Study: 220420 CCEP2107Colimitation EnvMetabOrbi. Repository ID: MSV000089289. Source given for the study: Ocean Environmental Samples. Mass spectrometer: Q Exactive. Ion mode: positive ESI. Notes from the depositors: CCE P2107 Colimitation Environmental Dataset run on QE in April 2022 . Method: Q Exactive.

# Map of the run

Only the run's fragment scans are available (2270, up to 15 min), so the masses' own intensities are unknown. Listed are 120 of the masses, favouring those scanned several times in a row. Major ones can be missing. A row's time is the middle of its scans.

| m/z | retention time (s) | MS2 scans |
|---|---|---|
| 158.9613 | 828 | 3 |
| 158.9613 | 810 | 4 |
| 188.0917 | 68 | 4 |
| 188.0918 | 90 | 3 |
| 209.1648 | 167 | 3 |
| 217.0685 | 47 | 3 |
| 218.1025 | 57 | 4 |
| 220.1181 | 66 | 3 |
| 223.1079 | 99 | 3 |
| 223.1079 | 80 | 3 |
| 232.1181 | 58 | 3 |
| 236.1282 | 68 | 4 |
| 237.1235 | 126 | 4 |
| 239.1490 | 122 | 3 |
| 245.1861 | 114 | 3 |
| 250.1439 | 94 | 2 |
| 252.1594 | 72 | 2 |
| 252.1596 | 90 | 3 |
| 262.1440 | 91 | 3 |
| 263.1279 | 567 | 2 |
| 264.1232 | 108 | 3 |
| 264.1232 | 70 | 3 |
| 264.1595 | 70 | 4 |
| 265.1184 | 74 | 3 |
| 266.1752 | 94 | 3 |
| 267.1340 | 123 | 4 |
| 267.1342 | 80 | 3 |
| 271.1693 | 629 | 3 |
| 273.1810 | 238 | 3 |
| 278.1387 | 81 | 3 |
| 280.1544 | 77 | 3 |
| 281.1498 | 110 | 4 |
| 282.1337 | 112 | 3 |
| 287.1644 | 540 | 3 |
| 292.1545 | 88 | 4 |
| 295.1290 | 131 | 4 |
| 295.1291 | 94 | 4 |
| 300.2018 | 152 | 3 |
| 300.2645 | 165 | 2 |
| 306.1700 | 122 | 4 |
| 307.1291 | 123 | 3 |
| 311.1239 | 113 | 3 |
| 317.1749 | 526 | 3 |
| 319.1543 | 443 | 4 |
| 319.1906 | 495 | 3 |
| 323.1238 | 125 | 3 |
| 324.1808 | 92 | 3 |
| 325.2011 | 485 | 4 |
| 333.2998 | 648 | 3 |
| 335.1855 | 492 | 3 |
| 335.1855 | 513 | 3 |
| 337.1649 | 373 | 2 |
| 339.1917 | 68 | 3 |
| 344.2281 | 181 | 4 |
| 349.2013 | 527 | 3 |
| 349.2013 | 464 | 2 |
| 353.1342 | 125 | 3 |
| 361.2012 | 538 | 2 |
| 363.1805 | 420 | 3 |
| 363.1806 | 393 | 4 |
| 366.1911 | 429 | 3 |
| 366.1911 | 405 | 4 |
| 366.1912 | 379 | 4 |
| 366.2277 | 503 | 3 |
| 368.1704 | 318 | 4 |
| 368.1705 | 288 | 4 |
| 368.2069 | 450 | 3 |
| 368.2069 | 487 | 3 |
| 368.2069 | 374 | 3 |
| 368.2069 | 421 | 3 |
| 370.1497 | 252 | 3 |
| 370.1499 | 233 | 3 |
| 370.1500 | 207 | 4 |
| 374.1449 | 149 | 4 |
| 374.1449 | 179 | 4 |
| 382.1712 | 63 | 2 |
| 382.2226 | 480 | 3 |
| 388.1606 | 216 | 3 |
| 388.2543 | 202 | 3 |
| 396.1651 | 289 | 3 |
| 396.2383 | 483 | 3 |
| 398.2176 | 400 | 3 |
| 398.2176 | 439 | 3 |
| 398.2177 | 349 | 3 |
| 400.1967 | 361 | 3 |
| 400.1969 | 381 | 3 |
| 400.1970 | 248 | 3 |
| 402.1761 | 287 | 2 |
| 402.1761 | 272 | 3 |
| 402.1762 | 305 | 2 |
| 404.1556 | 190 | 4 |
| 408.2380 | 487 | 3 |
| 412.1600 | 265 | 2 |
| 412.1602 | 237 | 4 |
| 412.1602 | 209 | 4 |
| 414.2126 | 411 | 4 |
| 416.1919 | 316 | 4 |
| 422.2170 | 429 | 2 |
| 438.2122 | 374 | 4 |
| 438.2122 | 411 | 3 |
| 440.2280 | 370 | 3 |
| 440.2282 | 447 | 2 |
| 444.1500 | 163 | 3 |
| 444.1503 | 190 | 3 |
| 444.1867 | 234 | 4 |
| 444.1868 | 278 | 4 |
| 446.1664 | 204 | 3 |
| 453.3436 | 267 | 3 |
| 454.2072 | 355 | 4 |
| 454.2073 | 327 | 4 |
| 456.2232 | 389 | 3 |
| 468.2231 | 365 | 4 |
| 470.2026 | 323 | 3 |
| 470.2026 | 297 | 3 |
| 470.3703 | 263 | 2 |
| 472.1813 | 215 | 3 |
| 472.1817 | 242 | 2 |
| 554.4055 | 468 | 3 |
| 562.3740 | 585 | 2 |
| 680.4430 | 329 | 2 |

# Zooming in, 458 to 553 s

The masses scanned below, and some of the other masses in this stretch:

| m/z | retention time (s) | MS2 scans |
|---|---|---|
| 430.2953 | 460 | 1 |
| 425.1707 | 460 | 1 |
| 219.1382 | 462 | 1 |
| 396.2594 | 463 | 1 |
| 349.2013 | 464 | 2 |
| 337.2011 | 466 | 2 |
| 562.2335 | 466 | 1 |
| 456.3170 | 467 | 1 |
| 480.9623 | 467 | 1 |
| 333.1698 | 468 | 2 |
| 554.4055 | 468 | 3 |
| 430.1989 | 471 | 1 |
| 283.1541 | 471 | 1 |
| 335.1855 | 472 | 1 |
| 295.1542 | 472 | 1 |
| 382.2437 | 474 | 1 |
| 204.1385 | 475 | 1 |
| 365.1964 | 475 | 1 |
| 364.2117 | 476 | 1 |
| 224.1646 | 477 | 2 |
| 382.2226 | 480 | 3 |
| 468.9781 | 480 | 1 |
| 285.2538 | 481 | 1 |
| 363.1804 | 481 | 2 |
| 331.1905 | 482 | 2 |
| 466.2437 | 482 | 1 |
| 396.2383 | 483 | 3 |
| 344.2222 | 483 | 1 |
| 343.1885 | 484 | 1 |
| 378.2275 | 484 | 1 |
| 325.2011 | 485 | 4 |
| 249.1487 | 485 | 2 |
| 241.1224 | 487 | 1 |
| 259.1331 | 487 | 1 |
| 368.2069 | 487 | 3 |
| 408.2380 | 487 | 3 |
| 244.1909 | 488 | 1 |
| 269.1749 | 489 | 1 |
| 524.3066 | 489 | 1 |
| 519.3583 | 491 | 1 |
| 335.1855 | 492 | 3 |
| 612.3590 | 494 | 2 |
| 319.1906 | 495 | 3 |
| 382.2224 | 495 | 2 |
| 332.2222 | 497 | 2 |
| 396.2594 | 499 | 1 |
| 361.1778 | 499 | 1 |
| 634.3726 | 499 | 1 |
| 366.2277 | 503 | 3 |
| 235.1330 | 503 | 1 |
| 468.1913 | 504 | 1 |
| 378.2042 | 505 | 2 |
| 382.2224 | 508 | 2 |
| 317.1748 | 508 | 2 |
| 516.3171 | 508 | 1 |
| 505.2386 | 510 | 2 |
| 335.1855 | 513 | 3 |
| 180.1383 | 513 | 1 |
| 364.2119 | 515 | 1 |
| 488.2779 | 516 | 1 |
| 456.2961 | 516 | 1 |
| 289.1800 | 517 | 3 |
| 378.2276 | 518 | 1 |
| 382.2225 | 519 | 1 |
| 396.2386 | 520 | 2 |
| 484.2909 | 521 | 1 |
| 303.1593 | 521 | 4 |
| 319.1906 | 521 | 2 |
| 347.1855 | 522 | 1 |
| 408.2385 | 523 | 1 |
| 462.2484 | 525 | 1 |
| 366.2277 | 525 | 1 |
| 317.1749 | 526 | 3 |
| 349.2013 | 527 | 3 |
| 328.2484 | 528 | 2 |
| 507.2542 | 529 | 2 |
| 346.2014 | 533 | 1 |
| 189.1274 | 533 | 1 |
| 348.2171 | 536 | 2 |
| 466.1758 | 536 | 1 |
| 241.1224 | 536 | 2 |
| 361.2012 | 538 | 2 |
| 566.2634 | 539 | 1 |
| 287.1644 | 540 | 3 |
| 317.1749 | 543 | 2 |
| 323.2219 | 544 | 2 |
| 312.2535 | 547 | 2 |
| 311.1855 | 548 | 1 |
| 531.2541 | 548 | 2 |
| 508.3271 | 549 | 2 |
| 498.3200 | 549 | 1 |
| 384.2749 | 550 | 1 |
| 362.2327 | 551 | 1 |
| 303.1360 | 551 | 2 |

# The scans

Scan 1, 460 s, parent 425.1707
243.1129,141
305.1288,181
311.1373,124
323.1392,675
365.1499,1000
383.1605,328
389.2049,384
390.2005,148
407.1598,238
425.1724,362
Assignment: C23H25N2O6+; most likely C23H24N2O6 as [M+H]+. No structure assigned.
Assigned peaks:
- 243.1129 = C14H15N2O2+
- 305.1288 = C19H17N2O2+
- 311.1373 = C15H21NO6+•
- 323.1392 = C19H19N2O3+
- 365.1499 = C21H21N2O4+ loss of C2H4O2
- 383.1605 = C21H23N2O5+ loss of C2H2O
- 407.1598 = C23H23N2O5+ loss of H2O
- 425.1724 = C23H25N2O6+ (precursor)

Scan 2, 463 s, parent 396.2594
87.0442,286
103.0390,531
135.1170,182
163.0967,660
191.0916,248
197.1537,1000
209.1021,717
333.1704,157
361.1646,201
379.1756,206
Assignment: C18H38NO8+; most likely C18H34O8 as [M+NH4]+. No structure assigned.
Assigned peaks:
- 87.0442 = C4H7O2+
- 103.0390 = C4H7O3+
- 135.1170 = C10H15+
- 163.0967 = C7H15O4+
- 191.0916 = C8H15O5+
- 197.1537 = C12H21O2+
- 209.1021 = C8H17O6+

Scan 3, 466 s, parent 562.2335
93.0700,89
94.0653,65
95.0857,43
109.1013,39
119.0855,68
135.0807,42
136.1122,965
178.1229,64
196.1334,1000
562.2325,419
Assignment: Formula candidates: C21H40NO16+, score 0.54; C34H32N3O5+, score 0.10. Assuming C21H40NO16+: assigned product ions: 196.1334 C11H18NO2+, 178.1229 C11H16NO+, 135.0807 C9H11O+, 119.0855 C9H11+, 95.0857 C7H11+, 93.0700 C7H9+.

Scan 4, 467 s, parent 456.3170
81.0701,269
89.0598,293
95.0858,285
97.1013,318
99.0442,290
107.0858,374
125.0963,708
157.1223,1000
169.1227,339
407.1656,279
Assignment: C21H46NO9+; most likely C21H42O9 as [M+NH4]+. No structure assigned. Likely class: Fatty Acyls. A better scan would help confirm this.
Assigned peaks:
- 81.0701 = C6H9+
- 89.0598 = C4H9O2+
- 95.0858 = C7H11+
- 97.1013 = C7H13+
- 99.0442 = C5H7O2+
- 107.0858 = C8H11+
- 125.0963 = C8H13O+
- 157.1223 = C9H17O2+
- 169.1227 = C10H17O2+

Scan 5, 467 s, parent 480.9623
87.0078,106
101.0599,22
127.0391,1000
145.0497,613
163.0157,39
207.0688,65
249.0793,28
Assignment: Small ions: 145.0497 C6H9O4+, 127.0391 C6H7O3+, 87.0078 C3H3O3+.

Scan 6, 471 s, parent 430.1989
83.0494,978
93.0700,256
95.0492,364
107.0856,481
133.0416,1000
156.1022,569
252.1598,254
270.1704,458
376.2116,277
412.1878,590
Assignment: Formula candidates: C20H33NO7P+, score 0.87. If right, neutral C20H32NO7P, [M+H]+. Assuming C20H33NO7P+: peaks explained: 412.1878 C20H31NO6P+, 270.1704 C14H24NO4+, 252.1598 C14H22NO3+, 156.1022 C8H14NO2+, 107.0856 C8H11+, 95.0492 C6H7O+, 93.0700 C7H9+, 83.0494 C5H7O+. Mass differences fit H2O to 412.1878.

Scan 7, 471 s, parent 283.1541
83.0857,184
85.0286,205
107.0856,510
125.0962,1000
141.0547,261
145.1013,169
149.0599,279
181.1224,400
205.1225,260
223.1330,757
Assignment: C15H23O5+; most likely C15H22O5 as [M+H]+. No structure assigned.
Assigned peaks:
- 83.0857 = C6H11+
- 85.0286 = C4H5O2+
- 107.0856 = C8H11+
- 125.0962 = C8H13O+
- 141.0547 = C7H9O3+
- 149.0599 = C9H9O2+
- 181.1224 = C11H17O2+
- 205.1225 = C13H17O2+ loss of C2H6O3
- 223.1330 = C13H19O3+ loss of C2H4O2

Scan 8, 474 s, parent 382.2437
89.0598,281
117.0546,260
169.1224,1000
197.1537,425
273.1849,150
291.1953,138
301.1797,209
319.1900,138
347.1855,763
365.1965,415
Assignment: C17H36NO8+; most likely C17H32O8 as [M+NH4]+. No structure assigned. A better scan would help confirm this.
Assigned peaks:
- 89.0598 = C4H9O2+
- 117.0546 = C5H9O3+
- 169.1224 = C10H17O2+
- 197.1537 = C12H21O2+

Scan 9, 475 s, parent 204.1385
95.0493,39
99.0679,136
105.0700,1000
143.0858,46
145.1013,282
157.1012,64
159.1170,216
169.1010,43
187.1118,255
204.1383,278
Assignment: Composition C13H18NO+; not identified further.
Assigned peaks:
- 105.0700 = C8H9+ loss of C5H9NO
- 143.0858 = C11H11+ loss of C2H7NO
- 157.1012 = C12H13+ loss of CH5NO
- 159.1170 = C12H15+ loss of CH3NO
- 169.1010 = C13H13+ loss of H2O + NH3
- 187.1118 = C13H15O+ loss of NH3
- 204.1383 = C13H18NO+ (precursor)

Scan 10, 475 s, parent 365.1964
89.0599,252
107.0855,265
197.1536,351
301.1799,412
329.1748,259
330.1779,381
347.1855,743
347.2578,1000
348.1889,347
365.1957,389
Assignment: C20H29O6+; most likely C20H28O6 as [M+H]+. No structure assigned.
Assigned peaks:
- 89.0599 = C4H9O2+
- 107.0855 = C8H11+
- 197.1536 = C12H21O2+
- 301.1799 = C19H25O3+ loss of CH2O2 + H2O
- 329.1748 = C20H25O4+ loss of 2 H2O
- 347.1855 = C20H27O5+ loss of H2O
- 365.1957 = C20H29O6+ (precursor)

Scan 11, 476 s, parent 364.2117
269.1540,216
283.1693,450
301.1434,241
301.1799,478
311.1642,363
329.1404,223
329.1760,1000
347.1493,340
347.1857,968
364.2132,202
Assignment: C20H30NO5+; most likely C20H26O5 as [M+NH4]+. No structure assigned.
Assigned peaks:
- 269.1540 = C18H21O2+
- 283.1693 = C19H23O2+
- 301.1434 = C18H21O4+
- 301.1799 = C19H25O3+ loss of CH5NO2
- 311.1642 = C20H23O3+ loss of 2 H2O + NH3
- 347.1857 = C20H27O5+ loss of NH3
- 364.2132 = C20H30NO5+ (precursor)

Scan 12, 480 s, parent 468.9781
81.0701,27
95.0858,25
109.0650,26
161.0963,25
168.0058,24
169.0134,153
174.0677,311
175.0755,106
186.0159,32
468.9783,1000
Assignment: Small ions: 109.0650 C7H9O+, 95.0858 C7H11+, 81.0701 C6H9+.

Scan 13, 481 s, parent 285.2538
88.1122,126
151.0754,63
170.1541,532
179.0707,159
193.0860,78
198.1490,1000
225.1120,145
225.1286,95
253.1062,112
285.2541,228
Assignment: C16H33N2O2+; most likely C16H32N2O2 as [M+H]+. No structure assigned.
Assigned peaks:
- 88.1122 = C5H14N+
- 151.0754 = C9H11O2+
- 170.1541 = C10H20NO+
- 198.1490 = C11H20NO2+ loss of C5H13N
- 285.2541 = C16H33N2O2+ (precursor)

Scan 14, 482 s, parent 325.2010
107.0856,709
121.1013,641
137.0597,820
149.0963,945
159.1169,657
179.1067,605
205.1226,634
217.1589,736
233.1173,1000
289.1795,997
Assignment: C18H29O5+; most likely C18H28O5 as [M+H]+. No structure assigned.
Assigned peaks:
- 107.0856 = C8H11+
- 121.1013 = C9H13+
- 137.0597 = C8H9O2+
- 149.0963 = C10H13O+
- 159.1169 = C12H15+
- 179.1067 = C11H15O2+
- 205.1226 = C13H17O2+
- 217.1589 = C15H21O+
- 289.1795 = C18H25O3+ loss of 2 H2O

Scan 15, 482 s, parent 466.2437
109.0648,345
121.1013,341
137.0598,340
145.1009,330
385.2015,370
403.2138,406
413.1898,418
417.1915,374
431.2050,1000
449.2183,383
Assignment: C24H36NO8+; most likely C24H32O8 as [M+NH4]+. No structure assigned.
Assigned peaks:
- 109.0648 = C7H9O+
- 121.1013 = C9H13+
- 137.0598 = C8H9O2+
- 385.2015 = C23H29O5+
- 417.1915 = C23H29O7+
- 449.2183 = C24H33O8+ loss of NH3

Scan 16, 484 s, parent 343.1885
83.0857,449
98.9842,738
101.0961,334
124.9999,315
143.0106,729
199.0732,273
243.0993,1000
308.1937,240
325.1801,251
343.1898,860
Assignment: Tentatively bis(2-butoxyethyl) 2-hydroxyethyl phosphate, CCCCOCCOP(=O)(OCCO)OCCOCCCC or a related isomer (C14H31O7P, [M+H]+).
Assigned peaks:
- 83.0857 = C6H11+
- 98.9842 = H4O4P+
- 101.0961 = C6H13O+
- 124.9999 = C2H6O4P+
- 143.0106 = C2H8O5P+
- 199.0732 = C6H16O5P+
- 243.0993 = C8H20O6P+
- 343.1898 = C14H32O7P+ (precursor)
Structure candidates for C14H31O7P [M+H]+, most likely first:
- 0.23 bis(2-butoxyethyl) 2-hydroxyethyl phosphate, CCCCOCCOP(=O)(OCCO)OCCOCCCC
- 0.77 not listed

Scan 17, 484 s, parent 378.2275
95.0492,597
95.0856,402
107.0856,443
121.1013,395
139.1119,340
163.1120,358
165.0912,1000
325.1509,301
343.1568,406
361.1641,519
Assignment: C21H32NO5+; most likely C21H28O5 as [M+NH4]+. No structure assigned.
Assigned peaks:
- 95.0492 = C6H7O+
- 95.0856 = C7H11+
- 107.0856 = C8H11+
- 121.1013 = C9H13+
- 139.1119 = C9H15O+
- 163.1120 = C11H15O+
- 165.0912 = C10H13O2+

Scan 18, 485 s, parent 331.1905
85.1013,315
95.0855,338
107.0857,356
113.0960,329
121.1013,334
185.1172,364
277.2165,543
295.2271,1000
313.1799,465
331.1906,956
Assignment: Composition C20H27O4+; not identified further.
Assigned peaks:
- 85.1013 = C6H13+
- 95.0855 = C7H11+
- 107.0857 = C8H11+
- 113.0960 = C7H13O+
- 121.1013 = C9H13+
- 185.1172 = C10H17O3+
- 313.1799 = C20H25O3+ loss of H2O
- 331.1906 = C20H27O4+ (precursor)

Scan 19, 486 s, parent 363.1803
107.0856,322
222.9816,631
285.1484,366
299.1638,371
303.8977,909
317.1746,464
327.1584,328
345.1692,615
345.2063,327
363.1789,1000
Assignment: Composition C20H27O6+; not identified further.
Assigned peaks:
- 107.0856 = C8H11+
- 285.1484 = C18H21O3+ loss of C2H6O3
- 299.1638 = C19H23O3+ loss of CH2O2 + H2O
- 317.1746 = C19H25O4+ loss of CH2O2
- 327.1584 = C20H23O4+ loss of 2 H2O
- 345.1692 = C20H25O5+ loss of H2O
- 363.1789 = C20H27O6+ (precursor)

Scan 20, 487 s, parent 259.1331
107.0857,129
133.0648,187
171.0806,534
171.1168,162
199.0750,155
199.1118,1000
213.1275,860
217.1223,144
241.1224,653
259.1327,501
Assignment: Composition C16H19O3+; not identified further.
Assigned peaks:
- 107.0857 = C8H11+
- 133.0648 = C9H9O+
- 171.0806 = C12H11O+ loss of C4H8O2
- 171.1168 = C13H15+ loss of C3H4O3
- 199.0750 = C13H11O2+ loss of C3H8O
- 199.1118 = C14H15O+ loss of C2H4O2
- 213.1275 = C15H17O+ loss of CH2O2
- 217.1223 = C14H17O2+ loss of C2H2O
- 241.1224 = C16H17O2+ loss of H2O
- 259.1327 = C16H19O3+ (precursor)

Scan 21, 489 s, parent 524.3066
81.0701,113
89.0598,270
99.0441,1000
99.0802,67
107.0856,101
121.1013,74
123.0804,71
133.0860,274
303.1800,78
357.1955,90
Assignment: C24H46NO11+; most likely C24H42O11 as [M+NH4]+. No structure assigned. A better scan would help confirm this.
Assigned peaks:
- 81.0701 = C6H9+
- 89.0598 = C4H9O2+
- 99.0441 = C5H7O2+
- 99.0802 = C6H11O+
- 107.0856 = C8H11+
- 121.1013 = C9H13+
- 123.0804 = C8H11O+
- 133.0860 = C6H13O3+
- 303.1800 = C15H27O6+

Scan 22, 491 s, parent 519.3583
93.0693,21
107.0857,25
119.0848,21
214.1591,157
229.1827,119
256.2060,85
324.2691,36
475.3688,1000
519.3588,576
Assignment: C33H47N2O3+; most likely C33H46N2O3 as [M+H]+. No structure assigned.
Assigned peaks:
- 214.1591 = C15H20N+
- 229.1827 = C16H23N+•
- 256.2060 = C18H26N+
- 475.3688 = C32H47N2O+ loss of CO2
- 519.3588 = C33H47N2O3+ (precursor)

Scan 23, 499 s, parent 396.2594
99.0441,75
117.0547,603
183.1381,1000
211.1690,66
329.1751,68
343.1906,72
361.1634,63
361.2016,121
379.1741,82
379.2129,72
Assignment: C18H38NO8+; most likely C18H34O8 as [M+NH4]+. No structure assigned.
Assigned peaks:
- 99.0441 = C5H7O2+
- 117.0547 = C5H9O3+
- 183.1381 = C11H19O2+
- 211.1690 = C13H23O2+

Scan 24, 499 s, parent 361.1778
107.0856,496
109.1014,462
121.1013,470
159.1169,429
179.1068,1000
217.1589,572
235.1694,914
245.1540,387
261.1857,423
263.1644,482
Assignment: Tentative composition C18H30ClO5+. This ion alone may not settle the call.
Assigned peaks:
- 107.0856 = C8H11+
- 109.1014 = C8H13+
- 121.1013 = C9H13+
- 159.1169 = C12H15+
- 179.1068 = C11H15O2+
- 217.1589 = C15H21O+
- 235.1694 = C15H23O2+
- 245.1540 = C16H21O2+
- 261.1857 = C17H25O2+
- 263.1644 = C16H23O3+

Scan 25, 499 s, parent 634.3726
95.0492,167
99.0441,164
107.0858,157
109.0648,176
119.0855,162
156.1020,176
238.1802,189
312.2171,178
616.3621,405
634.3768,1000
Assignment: Formula candidates: C38H52NO7+, score 0.63. Assuming C38H52NO7+: fragments: 616.3621 C38H50NO6+, 312.2171 C17H30NO4+, 238.1802 C14H24NO2+, 156.1020 C8H14NO2+, 119.0855 C9H11+, 109.0648 C7H9O+, 107.0858 C8H11+, 99.0441 C5H7O2+, 95.0492 C6H7O+. Mass differences fit H2O to 616.3621.

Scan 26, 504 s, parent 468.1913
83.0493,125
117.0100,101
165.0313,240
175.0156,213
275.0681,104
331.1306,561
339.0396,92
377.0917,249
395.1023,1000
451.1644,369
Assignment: Mass differences fit NH3 to 451.1644. Small ions: 83.0493 C5H7O+.

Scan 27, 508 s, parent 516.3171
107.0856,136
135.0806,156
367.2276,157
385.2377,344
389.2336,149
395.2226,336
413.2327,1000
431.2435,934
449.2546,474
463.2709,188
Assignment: C26H46NO9+; most likely C26H42O9 as [M+NH4]+. No structure assigned.
Assigned peaks:
- 107.0856 = C8H11+
- 135.0806 = C9H11O+
- 367.2276 = C24H31O3+
- 385.2377 = C24H33O4+
- 389.2336 = C23H33O5+
- 413.2327 = C25H33O5+
- 431.2435 = C25H35O6+
- 449.2546 = C25H37O7+

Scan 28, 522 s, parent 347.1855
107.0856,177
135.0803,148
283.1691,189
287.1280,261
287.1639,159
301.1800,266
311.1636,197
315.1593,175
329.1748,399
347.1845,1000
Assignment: Composition C20H27O5+; not identified further.
Assigned peaks:
- 107.0856 = C8H11+
- 135.0803 = C9H11O+
- 283.1691 = C19H23O2+ loss of CH2O2 + H2O
- 287.1280 = C17H19O4+ loss of C3H8O
- 287.1639 = C18H23O3+ loss of C2H4O2
- 301.1800 = C19H25O3+ loss of CH2O2
- 311.1636 = C20H23O3+ loss of 2 H2O
- 315.1593 = C19H23O4+ loss of CH4O
- 329.1748 = C20H25O4+ loss of H2O
- 347.1845 = C20H27O5+ (precursor)

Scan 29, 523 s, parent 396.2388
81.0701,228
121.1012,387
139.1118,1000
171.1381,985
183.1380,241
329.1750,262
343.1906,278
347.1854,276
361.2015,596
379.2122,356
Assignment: C21H34NO6+; most likely C21H30O6 as [M+NH4]+. No structure assigned.
Assigned peaks:
- 81.0701 = C6H9+
- 121.1012 = C9H13+
- 139.1118 = C9H15O+
- 171.1381 = C10H19O2+
- 183.1380 = C11H19O2+
- 329.1750 = C20H25O4+
- 343.1906 = C21H27O4+ loss of 2 H2O + NH3
- 347.1854 = C20H27O5+
- 361.2015 = C21H29O5+ loss of H2O + NH3
- 379.2122 = C21H31O6+ loss of NH3

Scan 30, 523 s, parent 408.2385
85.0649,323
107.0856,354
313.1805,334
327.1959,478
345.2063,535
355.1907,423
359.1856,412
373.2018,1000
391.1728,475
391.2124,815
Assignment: C22H34NO6+; most likely C22H30O6 as [M+NH4]+. No structure assigned.
Assigned peaks:
- 85.0649 = C5H9O+
- 107.0856 = C8H11+
- 313.1805 = C20H25O3+
- 327.1959 = C21H27O3+
- 345.2063 = C21H29O4+ loss of CH5NO2
- 355.1907 = C22H27O4+ loss of 2 H2O + NH3
- 359.1856 = C21H27O5+
- 373.2018 = C22H29O5+ loss of H2O + NH3
- 391.2124 = C22H31O6+ loss of NH3

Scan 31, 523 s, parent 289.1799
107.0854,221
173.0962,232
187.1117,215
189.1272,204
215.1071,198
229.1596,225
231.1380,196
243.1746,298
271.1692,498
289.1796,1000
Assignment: Composition C18H25O3+; not identified further.
Assigned peaks:
- 107.0854 = C8H11+
- 173.0962 = C12H13O+
- 187.1117 = C13H15O+
- 189.1272 = C13H17O+
- 215.1071 = C14H15O2+ loss of C4H10O
- 229.1596 = C16H21O+ loss of C2H4O2
- 231.1380 = C15H19O2+ loss of C3H6O
- 243.1746 = C17H23O+ loss of CH2O2
- 271.1692 = C18H23O2+ loss of H2O
- 289.1796 = C18H25O3+ (precursor)
Structure candidates for C18H24O3 [M+H]+, most likely first:
- 0.42 CC(=O)C=CC=C(C)C=CC1=C(C)C(=O)C(O)CC1(C)C
- 0.58 not listed

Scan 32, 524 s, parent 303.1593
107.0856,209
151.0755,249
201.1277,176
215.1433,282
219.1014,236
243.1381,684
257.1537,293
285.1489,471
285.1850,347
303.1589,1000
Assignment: Composition C18H23O4+; not identified further.
Assigned peaks:
- 107.0856 = C8H11+
- 151.0755 = C9H11O2+
- 201.1277 = C14H17O+
- 215.1433 = C15H19O+ loss of C3H4O3
- 219.1014 = C13H15O3+ loss of C5H8O
- 243.1381 = C16H19O2+ loss of C2H4O2
- 257.1537 = C17H21O2+ loss of CH2O2
- 285.1489 = C18H21O3+ loss of H2O
- 303.1589 = C18H23O4+ (precursor)

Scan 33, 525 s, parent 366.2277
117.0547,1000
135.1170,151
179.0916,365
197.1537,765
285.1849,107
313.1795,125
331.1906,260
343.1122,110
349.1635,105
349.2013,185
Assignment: C20H32NO5+; most likely C20H28O5 as [M+NH4]+. No structure assigned.
Assigned peaks:
- 117.0547 = C5H9O3+
- 135.1170 = C10H15+
- 179.0916 = C7H15O5+
- 197.1537 = C12H21O2+
- 285.1849 = C19H25O2+
- 313.1795 = C20H25O3+ loss of 2 H2O + NH3
- 331.1906 = C20H27O4+ loss of H2O + NH3
- 349.2013 = C20H29O5+ loss of NH3

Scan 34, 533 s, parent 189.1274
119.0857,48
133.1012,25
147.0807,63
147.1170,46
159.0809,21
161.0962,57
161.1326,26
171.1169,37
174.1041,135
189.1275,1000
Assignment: Composition C13H17O+; not identified further.
Assigned peaks:
- 119.0857 = C9H11+ loss of C4H6O
- 133.1012 = C10H13+ loss of C3H4O
- 147.0807 = C10H11O+ loss of C3H6
- 147.1170 = C11H15+ loss of C2H2O
- 159.0809 = C11H11O+ loss of C2H6
- 161.0962 = C11H13O+ loss of C2H4
- 161.1326 = C12H17+ loss of CO
- 171.1169 = C13H15+ loss of H2O
- 174.1041 = C12H14O+•
- 189.1275 = C13H17O+ (precursor)

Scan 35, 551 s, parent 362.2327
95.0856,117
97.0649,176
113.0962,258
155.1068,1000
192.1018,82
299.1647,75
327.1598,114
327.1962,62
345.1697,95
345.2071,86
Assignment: Composition C21H32NO4+; not identified further.
Assigned peaks:
- 95.0856 = C7H11+
- 97.0649 = C6H9O+
- 113.0962 = C7H13O+
- 155.1068 = C9H15O2+
- 192.1018 = C11H14NO2+
- 299.1647 = C19H23O3+
- 327.1962 = C21H27O3+ loss of H2O + NH3
- 345.2071 = C21H29O4+ loss of NH3

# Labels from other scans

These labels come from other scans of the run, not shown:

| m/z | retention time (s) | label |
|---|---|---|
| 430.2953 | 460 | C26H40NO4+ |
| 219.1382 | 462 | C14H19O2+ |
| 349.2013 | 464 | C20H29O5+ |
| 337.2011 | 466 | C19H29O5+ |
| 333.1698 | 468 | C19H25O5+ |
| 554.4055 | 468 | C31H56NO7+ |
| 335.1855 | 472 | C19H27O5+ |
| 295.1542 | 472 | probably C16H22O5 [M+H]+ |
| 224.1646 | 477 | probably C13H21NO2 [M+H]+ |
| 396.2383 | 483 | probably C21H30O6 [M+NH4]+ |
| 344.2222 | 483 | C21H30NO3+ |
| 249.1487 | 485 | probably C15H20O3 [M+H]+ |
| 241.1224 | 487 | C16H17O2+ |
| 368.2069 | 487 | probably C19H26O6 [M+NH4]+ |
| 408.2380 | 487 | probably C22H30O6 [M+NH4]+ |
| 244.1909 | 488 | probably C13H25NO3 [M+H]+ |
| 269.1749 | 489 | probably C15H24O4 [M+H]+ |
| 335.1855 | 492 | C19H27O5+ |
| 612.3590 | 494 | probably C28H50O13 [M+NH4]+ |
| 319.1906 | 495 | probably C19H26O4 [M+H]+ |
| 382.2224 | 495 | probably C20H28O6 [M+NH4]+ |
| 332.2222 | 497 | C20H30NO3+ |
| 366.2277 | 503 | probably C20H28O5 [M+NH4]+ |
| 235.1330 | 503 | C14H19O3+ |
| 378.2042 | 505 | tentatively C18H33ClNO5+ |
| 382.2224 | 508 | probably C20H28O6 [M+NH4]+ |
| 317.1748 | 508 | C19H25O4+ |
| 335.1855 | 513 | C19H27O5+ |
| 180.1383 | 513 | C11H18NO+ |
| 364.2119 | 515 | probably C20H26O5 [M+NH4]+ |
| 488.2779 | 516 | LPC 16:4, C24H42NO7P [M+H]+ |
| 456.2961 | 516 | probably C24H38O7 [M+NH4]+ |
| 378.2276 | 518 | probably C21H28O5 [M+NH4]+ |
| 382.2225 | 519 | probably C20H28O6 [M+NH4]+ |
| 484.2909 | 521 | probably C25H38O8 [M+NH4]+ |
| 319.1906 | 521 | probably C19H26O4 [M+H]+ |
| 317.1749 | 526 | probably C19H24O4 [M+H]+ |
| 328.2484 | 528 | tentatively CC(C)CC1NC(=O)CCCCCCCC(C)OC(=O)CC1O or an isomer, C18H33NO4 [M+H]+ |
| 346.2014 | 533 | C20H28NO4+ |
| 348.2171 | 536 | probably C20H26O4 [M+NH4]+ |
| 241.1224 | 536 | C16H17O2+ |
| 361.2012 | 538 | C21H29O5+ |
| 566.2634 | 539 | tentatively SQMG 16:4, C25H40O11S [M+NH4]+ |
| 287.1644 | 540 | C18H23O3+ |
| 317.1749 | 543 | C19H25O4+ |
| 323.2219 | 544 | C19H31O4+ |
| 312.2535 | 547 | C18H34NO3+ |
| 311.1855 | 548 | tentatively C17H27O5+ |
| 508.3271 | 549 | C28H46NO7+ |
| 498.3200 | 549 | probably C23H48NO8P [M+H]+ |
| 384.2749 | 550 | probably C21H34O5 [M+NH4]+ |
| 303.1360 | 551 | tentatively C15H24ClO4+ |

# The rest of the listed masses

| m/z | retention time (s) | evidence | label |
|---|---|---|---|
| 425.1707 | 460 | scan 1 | probably C23H24N2O6 [M+H]+ |
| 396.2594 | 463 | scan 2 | probably C18H34O8 [M+NH4]+ |
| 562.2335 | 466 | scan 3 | no label |
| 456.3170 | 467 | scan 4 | probably C21H42O9 [M+NH4]+, in a PEG-type series, so probably a contaminant |
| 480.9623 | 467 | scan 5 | no label |
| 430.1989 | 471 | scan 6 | no label |
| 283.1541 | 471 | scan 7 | probably C15H22O5 [M+H]+ |
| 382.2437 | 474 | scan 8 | probably C17H32O8 [M+NH4]+ |
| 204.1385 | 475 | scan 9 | C13H18NO+ |
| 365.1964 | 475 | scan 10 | probably C20H28O6 [M+H]+ |
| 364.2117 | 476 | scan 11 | probably C20H26O5 [M+NH4]+ |
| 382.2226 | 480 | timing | probably [M+NH4]+ of the molecule that gives 365.1964 (C20H28O6) |
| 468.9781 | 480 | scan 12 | no label |
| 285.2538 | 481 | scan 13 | probably C16H32N2O2 [M+H]+ |
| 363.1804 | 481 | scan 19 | C20H27O6+ |
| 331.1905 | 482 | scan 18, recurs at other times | C20H27O4+ (perhaps background, or a peak's tail) |
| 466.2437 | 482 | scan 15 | probably C24H32O8 [M+NH4]+ |
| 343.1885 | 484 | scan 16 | tentatively bis(2-butoxyethyl) 2-hydroxyethyl phosphate or an isomer, C14H31O7P [M+H]+, usually a lab contaminant |
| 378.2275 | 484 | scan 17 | probably C21H28O5 [M+NH4]+ |
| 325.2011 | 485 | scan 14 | probably C18H28O5 [M+H]+ |
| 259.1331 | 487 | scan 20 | C16H19O3+ |
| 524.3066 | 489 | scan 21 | probably C24H42O11 [M+NH4]+ |
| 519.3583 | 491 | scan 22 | probably C33H46N2O3 [M+H]+ |
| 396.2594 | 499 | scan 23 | probably C18H34O8 [M+NH4]+ |
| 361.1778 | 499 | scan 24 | tentatively C18H30ClO5+ |
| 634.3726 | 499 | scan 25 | no label |
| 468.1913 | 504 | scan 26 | no label |
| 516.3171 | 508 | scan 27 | probably C26H42O9 [M+NH4]+ |
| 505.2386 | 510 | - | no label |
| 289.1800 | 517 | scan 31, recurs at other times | C18H25O3+ (perhaps background, or a peak's tail) |
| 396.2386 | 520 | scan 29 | probably C21H30O6 [M+NH4]+ |
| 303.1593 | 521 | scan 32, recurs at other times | C18H23O4+ (perhaps background, or a peak's tail) |
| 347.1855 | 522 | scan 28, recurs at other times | C20H27O5+ (perhaps background, or a peak's tail) |
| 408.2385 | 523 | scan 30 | probably C22H30O6 [M+NH4]+ |
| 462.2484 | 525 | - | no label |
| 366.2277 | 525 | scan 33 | probably C20H28O5 [M+NH4]+ |
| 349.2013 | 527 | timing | probably [M+H]+ of the molecule that gives 366.2277 (C20H28O5) |
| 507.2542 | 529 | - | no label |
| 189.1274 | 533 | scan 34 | C13H17O+ |
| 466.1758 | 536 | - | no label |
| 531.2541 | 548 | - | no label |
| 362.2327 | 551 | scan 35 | C21H32NO4+ |

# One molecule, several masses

- At 475 s, 2 masses probably come from one molecule, C20H28O6: 365.1964 [M+H]+ and 382.2226 [M+NH4]+.
- At 525 s, 2 masses probably come from one molecule, C20H28O5: 366.2277 [M+NH4]+ and 349.2013 [M+H]+.